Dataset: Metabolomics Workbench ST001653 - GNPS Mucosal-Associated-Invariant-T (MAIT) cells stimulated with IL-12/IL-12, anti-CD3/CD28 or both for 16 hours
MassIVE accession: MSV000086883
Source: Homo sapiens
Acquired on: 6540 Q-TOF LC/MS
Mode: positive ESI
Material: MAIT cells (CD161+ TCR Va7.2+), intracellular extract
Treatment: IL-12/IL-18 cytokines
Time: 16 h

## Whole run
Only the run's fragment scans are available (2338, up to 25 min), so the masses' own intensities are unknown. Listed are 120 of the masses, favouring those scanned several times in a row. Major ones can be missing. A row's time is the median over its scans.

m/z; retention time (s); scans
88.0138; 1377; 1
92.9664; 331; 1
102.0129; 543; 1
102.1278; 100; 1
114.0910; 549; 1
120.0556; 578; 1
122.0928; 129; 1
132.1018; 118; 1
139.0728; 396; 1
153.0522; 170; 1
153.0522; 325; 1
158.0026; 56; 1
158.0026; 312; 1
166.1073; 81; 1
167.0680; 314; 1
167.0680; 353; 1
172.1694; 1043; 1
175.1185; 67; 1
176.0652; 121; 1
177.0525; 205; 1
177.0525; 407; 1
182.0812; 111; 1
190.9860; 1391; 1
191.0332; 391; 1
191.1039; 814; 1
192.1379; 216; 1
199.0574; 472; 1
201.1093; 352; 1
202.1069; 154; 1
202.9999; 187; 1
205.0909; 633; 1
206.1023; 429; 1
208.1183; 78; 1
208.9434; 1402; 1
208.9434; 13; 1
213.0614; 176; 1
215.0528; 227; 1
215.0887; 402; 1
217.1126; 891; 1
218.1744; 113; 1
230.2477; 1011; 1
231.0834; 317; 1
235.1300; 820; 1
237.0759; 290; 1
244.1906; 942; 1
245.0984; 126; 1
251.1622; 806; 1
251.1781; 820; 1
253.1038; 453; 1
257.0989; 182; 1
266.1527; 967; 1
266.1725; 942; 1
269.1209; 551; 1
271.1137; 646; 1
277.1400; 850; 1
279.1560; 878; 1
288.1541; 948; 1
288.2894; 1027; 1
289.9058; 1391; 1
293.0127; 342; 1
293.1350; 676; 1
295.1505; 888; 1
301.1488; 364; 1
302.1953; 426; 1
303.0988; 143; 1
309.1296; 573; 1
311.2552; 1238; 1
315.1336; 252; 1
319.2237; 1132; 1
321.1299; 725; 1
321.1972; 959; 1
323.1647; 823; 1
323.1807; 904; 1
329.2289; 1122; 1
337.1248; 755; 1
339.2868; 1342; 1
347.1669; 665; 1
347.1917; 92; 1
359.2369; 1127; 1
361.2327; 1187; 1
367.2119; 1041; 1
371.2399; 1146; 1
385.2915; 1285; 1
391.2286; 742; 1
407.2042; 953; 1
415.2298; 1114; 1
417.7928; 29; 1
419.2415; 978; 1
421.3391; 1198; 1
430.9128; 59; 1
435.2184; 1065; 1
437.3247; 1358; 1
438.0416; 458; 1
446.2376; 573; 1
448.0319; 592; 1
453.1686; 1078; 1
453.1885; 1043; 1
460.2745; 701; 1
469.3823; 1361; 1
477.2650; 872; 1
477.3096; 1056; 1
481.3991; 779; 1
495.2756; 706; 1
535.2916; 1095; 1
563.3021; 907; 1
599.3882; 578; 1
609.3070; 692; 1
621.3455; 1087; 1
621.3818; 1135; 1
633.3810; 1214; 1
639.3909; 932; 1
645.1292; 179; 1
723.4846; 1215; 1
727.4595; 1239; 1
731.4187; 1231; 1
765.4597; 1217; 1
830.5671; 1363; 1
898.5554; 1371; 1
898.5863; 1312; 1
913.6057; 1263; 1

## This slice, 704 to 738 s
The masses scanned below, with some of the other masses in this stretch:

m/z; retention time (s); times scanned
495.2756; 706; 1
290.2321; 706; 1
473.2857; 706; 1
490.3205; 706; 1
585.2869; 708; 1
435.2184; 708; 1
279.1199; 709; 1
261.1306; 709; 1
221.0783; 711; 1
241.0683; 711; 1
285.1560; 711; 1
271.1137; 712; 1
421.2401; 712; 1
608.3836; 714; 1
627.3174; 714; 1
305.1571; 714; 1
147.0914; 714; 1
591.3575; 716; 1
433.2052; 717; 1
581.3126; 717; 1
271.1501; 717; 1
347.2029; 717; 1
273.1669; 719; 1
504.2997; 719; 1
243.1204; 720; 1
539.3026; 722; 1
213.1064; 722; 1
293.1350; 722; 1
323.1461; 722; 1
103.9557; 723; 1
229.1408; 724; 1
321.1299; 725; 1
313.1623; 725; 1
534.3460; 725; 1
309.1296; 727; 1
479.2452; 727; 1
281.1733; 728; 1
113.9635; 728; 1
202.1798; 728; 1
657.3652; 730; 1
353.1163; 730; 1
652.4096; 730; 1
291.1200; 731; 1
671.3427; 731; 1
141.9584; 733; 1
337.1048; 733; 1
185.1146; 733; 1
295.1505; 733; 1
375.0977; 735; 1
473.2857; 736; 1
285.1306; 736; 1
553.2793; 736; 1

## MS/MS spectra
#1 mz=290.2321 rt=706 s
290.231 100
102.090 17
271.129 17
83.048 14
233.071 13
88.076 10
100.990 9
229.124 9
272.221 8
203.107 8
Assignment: C15H32NO4+; most likely C15H31NO4 as [M+H]+. No structure assigned.

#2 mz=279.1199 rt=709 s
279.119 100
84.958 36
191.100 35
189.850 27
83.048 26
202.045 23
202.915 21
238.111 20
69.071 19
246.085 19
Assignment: Formula: undetermined. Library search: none.

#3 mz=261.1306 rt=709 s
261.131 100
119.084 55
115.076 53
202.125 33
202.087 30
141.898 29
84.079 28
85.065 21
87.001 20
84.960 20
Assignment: Formula: undetermined. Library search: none.

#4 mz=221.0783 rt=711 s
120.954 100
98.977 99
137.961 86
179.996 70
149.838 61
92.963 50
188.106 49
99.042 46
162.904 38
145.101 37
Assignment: Formula: undetermined. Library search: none.

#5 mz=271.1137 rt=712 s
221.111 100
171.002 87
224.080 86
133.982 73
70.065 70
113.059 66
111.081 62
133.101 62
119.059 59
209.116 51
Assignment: Formula: undetermined. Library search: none.

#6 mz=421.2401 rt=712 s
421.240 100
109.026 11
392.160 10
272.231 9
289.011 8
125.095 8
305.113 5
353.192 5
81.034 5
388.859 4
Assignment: Tentative composition C18H38NaO9+. This ion alone may not settle the call.

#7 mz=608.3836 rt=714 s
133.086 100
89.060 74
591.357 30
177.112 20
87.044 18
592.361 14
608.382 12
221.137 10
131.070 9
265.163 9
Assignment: Formula C26H54O14, ion [M+NH4]+. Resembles HO-PEG13-OH (OCCOCCOCCOCCOCCOCCOCCOCCOCCOCCOCCOCCOCCO) but not peak for peak; possibly an isomer.
Peak assignments: 608.382 C26H58NO14+ precursor | 221.137 C10H21O5+ | 177.112 C8H17O4+ | 133.086 C6H13O3+ | 89.060 C4H9O2+ | 87.044 C4H7O2+

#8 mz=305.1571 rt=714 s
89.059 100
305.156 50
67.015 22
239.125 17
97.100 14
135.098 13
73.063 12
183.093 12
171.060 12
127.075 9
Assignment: Tentatively Hexaethylene glycol, OCCOCCOCCOCCOCCOCCO or a related isomer (C12H26O7, [M+Na]+). A better scan would help confirm this.
Chance of each structure for C12H26O7 [M+Na]+: Hexaethylene glycol, OCCOCCOCCOCCOCCOCCO, p=0.38 | other, p=0.62
Peak assignments: 305.156 C12H26NaO7+ precursor | 127.075 C7H11O2+ | 97.100 C7H13+ | 89.059 C4H9O2+ | 67.015 C2H4NaO+

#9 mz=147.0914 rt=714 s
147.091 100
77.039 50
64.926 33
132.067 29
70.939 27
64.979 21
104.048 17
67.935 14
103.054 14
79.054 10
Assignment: C9H11N2+; most likely C9H10N2 as [M+H]+. No structure assigned.

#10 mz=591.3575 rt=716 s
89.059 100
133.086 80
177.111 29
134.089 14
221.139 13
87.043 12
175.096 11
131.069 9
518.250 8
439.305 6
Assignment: Elutes with scan 7, and the two masses fit one molecule, C26H54O14, as [M+NH4]+ there and [M+H]+ here. Level 3: C26H54O14 | [M+H]+ | HO-PEG13-OH or isomer | C(O)COCCOCCOCCOCCOCCOCCOCCOCCOCCOCCOCCOCCO.
Peak assignments: 221.139 C10H21O5+ | 177.111 C8H17O4+ | 175.096 C8H15O4+ | 133.086 C6H13O3+ | 89.059 C4H9O2+ | 87.043 C4H7O2+

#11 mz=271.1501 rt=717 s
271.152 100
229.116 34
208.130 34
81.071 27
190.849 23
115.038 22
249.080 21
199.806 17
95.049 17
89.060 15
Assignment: Formula: undetermined. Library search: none.

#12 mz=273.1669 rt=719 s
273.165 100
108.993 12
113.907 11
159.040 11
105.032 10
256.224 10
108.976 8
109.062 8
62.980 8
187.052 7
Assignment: Formula: undetermined. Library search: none.

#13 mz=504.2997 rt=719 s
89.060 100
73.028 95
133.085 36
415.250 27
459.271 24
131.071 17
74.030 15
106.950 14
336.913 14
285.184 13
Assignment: Formula: undetermined. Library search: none.

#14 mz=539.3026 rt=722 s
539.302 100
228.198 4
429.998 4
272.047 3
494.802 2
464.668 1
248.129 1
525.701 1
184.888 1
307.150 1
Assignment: Ion formula C23H48NaO12+; adduct and structure open. This ion alone may not settle the call.

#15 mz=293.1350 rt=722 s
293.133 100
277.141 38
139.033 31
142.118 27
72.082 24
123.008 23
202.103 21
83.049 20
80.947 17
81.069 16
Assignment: Formula: undetermined. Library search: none.

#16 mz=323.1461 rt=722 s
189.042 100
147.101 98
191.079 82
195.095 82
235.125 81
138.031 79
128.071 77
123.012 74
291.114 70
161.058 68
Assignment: Formula: undetermined. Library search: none.

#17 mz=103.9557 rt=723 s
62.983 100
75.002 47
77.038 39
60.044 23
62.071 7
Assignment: Likely inorganic or metal-containing ion. A better scan would help confirm this.

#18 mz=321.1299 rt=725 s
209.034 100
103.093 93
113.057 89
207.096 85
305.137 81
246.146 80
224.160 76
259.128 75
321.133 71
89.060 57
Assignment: Formula: undetermined. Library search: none.

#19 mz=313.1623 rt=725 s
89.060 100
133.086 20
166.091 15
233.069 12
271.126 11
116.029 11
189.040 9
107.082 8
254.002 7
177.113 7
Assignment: Formula: undetermined. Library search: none.

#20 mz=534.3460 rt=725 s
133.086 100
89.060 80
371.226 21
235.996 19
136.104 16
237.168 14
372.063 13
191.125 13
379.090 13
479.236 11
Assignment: Tentative composition C27H52NO7S+.
Peak assignments: 371.226 C20H35O4S+

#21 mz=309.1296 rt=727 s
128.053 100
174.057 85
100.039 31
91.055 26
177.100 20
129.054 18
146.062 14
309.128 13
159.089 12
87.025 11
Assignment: Formula: undetermined. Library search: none.

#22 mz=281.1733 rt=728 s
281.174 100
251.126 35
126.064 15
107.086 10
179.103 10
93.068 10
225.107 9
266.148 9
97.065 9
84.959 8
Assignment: Formula: undetermined. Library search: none.

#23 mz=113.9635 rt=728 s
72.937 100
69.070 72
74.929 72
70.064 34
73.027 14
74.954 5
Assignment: Likely inorganic or metal-containing ion. A better scan would help confirm this.

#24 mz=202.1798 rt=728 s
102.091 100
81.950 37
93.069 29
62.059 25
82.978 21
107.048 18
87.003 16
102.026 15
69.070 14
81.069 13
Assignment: Likely 4-Hydroxy-1-(2-hydroxyethyl)-2,2,6,6-tetramethylpiperidine, CC1(C)CC(O)CC(C)(C)N1CCO (C11H23NO2, [M+H]+).
Chance of each structure for C11H23NO2 [M+H]+: 4-Hydroxy-1-(2-hydroxyethyl)-2,2,6,6-tetramethylpiperidine, CC1(C)CC(O)CC(C)(C)N1CCO, p=0.72 | other, p=0.28
Peak assignments: 102.091 C5H12NO+ | 93.069 C7H9+ | 81.069 C6H9+ | 69.070 C5H9+

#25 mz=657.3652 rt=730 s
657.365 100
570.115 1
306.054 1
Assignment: Ion formula C28H58NaO15+; adduct and structure open. This ion alone may not settle the call.

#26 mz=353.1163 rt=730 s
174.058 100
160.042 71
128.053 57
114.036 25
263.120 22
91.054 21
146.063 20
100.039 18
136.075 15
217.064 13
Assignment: [M+H]+ of C16H20N2O5S; best candidate, uncertain: Benzylpenicilloic acid, CC1(C)SC(C(NC(=O)Cc2ccccc2)C(=O)O)NC1C(=O)O.
Chance of each structure for C16H20N2O5S [M+H]+: Benzylpenicilloic acid, CC1(C)SC(C(NC(=O)Cc2ccccc2)C(=O)O)NC1C(=O)O, p=0.67 | CC1(C)C(C(=O)O)N2C(=O)C(NC(=O)Cc3ccccc3)C2[SH]1O, p=0.07 | other, p=0.26
Peak assignments: 263.120 C14H19N2OS+ (C2H2O4 lost) | 217.064 C8H13N2O3S+ | 174.058 C7H12NO2S+ | 160.042 C6H10NO2S+ | 146.063 C6H12NOS+ | 136.075 C8H10NO+ | 128.053 C6H10NS+ | 114.036 C5H8NS+ | 100.039 C4H6NO2+ | 91.054 C7H7+

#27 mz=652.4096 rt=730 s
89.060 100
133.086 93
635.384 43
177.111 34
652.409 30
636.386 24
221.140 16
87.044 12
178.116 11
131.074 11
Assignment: C28H58O15, [M+NH4]+: HO-PEG14-OH or an isomer (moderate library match). OCCOCCOCCOCCOCCOCCOCCOCCOCCOCCOCCOCCOCCOCCO.
Peak assignments: 652.409 C28H62NO15+ precursor | 221.140 C13H19NO2+• | 133.086 C6H13O3+ | 89.060 C4H9O2+ | 87.044 C4H7O2+

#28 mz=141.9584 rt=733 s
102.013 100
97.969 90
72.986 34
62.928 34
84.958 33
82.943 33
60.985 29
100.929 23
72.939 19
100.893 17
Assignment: Likely inorganic or metal-containing ion.

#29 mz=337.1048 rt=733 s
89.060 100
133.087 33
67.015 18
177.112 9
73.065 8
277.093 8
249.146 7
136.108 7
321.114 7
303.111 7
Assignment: Tentative composition C18H18NaO5+. The call may need more than this one scan.
Peak assignments: 73.065 C4H9O+ | 67.015 C2H4NaO+

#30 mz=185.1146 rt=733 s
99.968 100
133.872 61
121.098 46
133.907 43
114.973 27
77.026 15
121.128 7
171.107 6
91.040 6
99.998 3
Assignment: Tentative composition C8H18NaO3+. This ion alone may not settle the call. Much of the strong signal is not assigned to this ion.

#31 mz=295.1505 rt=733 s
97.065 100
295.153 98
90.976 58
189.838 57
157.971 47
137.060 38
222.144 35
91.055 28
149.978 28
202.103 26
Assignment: Formula: undetermined. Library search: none.

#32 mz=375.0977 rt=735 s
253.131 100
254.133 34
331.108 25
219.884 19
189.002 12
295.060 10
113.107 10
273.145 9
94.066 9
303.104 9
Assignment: C16H20N2NaO5S+; most likely C16H20N2O5S as [M+Na]+. No structure assigned. A better scan would help confirm this.
Chance of each structure for C16H20N2O5S [M+Na]+: Benzylpenicilloic acid, CC1(C)SC(C(NC(=O)Cc2ccccc2)C(=O)O)NC1C(=O)O, p=0.38 | CC(C)(S)C(NC=C(NC(=O)Cc1ccccc1)C(=O)O)C(=O)O, p=0.07 | CC1(C)C(C(=O)O)N2C(=O)C(NC(=O)Cc3ccccc3)C2[SH]1O, p=0.04 | other, p=0.51
Peak assignments: 331.108 C15H20N2NaO3S+ (CO2 lost) | 303.104 C15H20NaO3S+ (CN2O2 lost) | 295.060 C12H16NaO5S+ (C4H4N2 lost) | 253.131 C14H18N2NaO+ | 189.002 C7H4NNaO4+• | 113.107 C6H13N2+ | 94.066 C6H8N+

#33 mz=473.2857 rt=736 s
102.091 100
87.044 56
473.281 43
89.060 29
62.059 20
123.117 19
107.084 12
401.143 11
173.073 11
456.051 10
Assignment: Formula: undetermined. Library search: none.

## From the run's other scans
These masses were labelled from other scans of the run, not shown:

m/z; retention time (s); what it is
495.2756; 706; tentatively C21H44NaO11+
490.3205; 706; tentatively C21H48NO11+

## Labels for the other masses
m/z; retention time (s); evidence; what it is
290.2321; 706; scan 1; probably C15H31NO4 [M+H]+
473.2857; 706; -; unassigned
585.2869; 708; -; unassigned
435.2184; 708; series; probably a PEG-type polymer or detergent, one of a series with steps of C2H4O
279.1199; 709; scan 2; unassigned
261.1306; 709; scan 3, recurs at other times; unassigned (perhaps background, or a peak's tail)
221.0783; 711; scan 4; unassigned
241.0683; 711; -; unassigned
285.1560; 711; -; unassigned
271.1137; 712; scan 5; unassigned
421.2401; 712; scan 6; tentatively C18H38NaO9+
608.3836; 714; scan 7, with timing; probably [M+NH4]+ of the molecule that gives 591.3575 (tentatively HO-PEG13-OH or an isomer), usually a lab contaminant
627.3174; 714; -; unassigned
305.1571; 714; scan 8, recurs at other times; tentatively Hexaethylene glycol or an isomer, C12H26O7 [M+Na]+, usually a lab contaminant (perhaps background, or a peak's tail)
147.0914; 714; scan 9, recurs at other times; probably C9H10N2 [M+H]+ (perhaps background, or a peak's tail)
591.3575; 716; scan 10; tentatively HO-PEG13-OH or an isomer, C26H54O14 [M+H]+, usually a lab contaminant
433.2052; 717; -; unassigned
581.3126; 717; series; probably a PEG-type polymer or detergent, one of a series with steps of C2H4O
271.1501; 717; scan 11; unassigned
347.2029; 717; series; probably a PEG-type polymer or detergent, one of a series with steps of C2H4O
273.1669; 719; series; probably a PEG-type polymer or detergent, one of a series with steps of C2H4O
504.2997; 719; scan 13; unassigned
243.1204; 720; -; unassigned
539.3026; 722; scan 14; probably C23H48NaO12+
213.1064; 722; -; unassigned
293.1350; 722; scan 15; unassigned
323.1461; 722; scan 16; unassigned
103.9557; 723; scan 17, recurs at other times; probably an inorganic or metal-containing ion (perhaps background, or a peak's tail)
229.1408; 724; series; probably a PEG-type polymer or detergent, one of a series with steps of C2H4O
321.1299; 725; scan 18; unassigned
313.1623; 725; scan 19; unassigned
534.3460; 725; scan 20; tentatively C27H52NO7S+
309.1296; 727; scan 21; unassigned
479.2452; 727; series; probably a PEG-type polymer or detergent, one of a series with steps of C2H4O
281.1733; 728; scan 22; unassigned
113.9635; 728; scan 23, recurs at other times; probably an inorganic or metal-containing ion (perhaps background, or a peak's tail)
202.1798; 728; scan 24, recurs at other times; likely 4-Hydroxy-1-(2-hydroxyethyl)-2,2,6,6-tetramethylpiperidine, C11H23NO2 [M+H]+, usually a lab contaminant (perhaps background, or a peak's tail)
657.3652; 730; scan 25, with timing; probably [M+Na]+ of the molecule that gives 652.4096 (tentatively HO-PEG14-OH or an isomer), usually a lab contaminant
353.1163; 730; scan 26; tentatively Benzylpenicilloic acid, C16H20N2O5S [M+H]+
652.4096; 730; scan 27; tentatively HO-PEG14-OH or an isomer, C28H58O15 [M+NH4]+, usually a lab contaminant
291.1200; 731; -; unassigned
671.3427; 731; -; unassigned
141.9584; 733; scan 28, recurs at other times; probably an inorganic or metal-containing ion (perhaps background, or a peak's tail)
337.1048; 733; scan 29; tentatively C18H18NaO5+
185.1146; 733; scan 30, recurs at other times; tentatively C8H18NaO3+ (the spectrum may be mixed) (perhaps background, or a peak's tail)
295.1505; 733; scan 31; unassigned
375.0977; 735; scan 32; probably C16H20N2O5S [M+Na]+
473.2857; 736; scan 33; unassigned
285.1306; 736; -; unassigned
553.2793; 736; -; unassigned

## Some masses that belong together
- At 716 s, 2 masses probably come from one molecule, tentatively HO-PEG13-OH or an isomer (C26H54O14), usually a lab contaminant: 591.3575 [M+H]+ and 608.3836 [M+NH4]+.
- At 730 s, 2 masses probably come from one molecule, tentatively HO-PEG14-OH or an isomer (C28H58O15), usually a lab contaminant: 652.4096 [M+NH4]+ and 657.3652 [M+Na]+.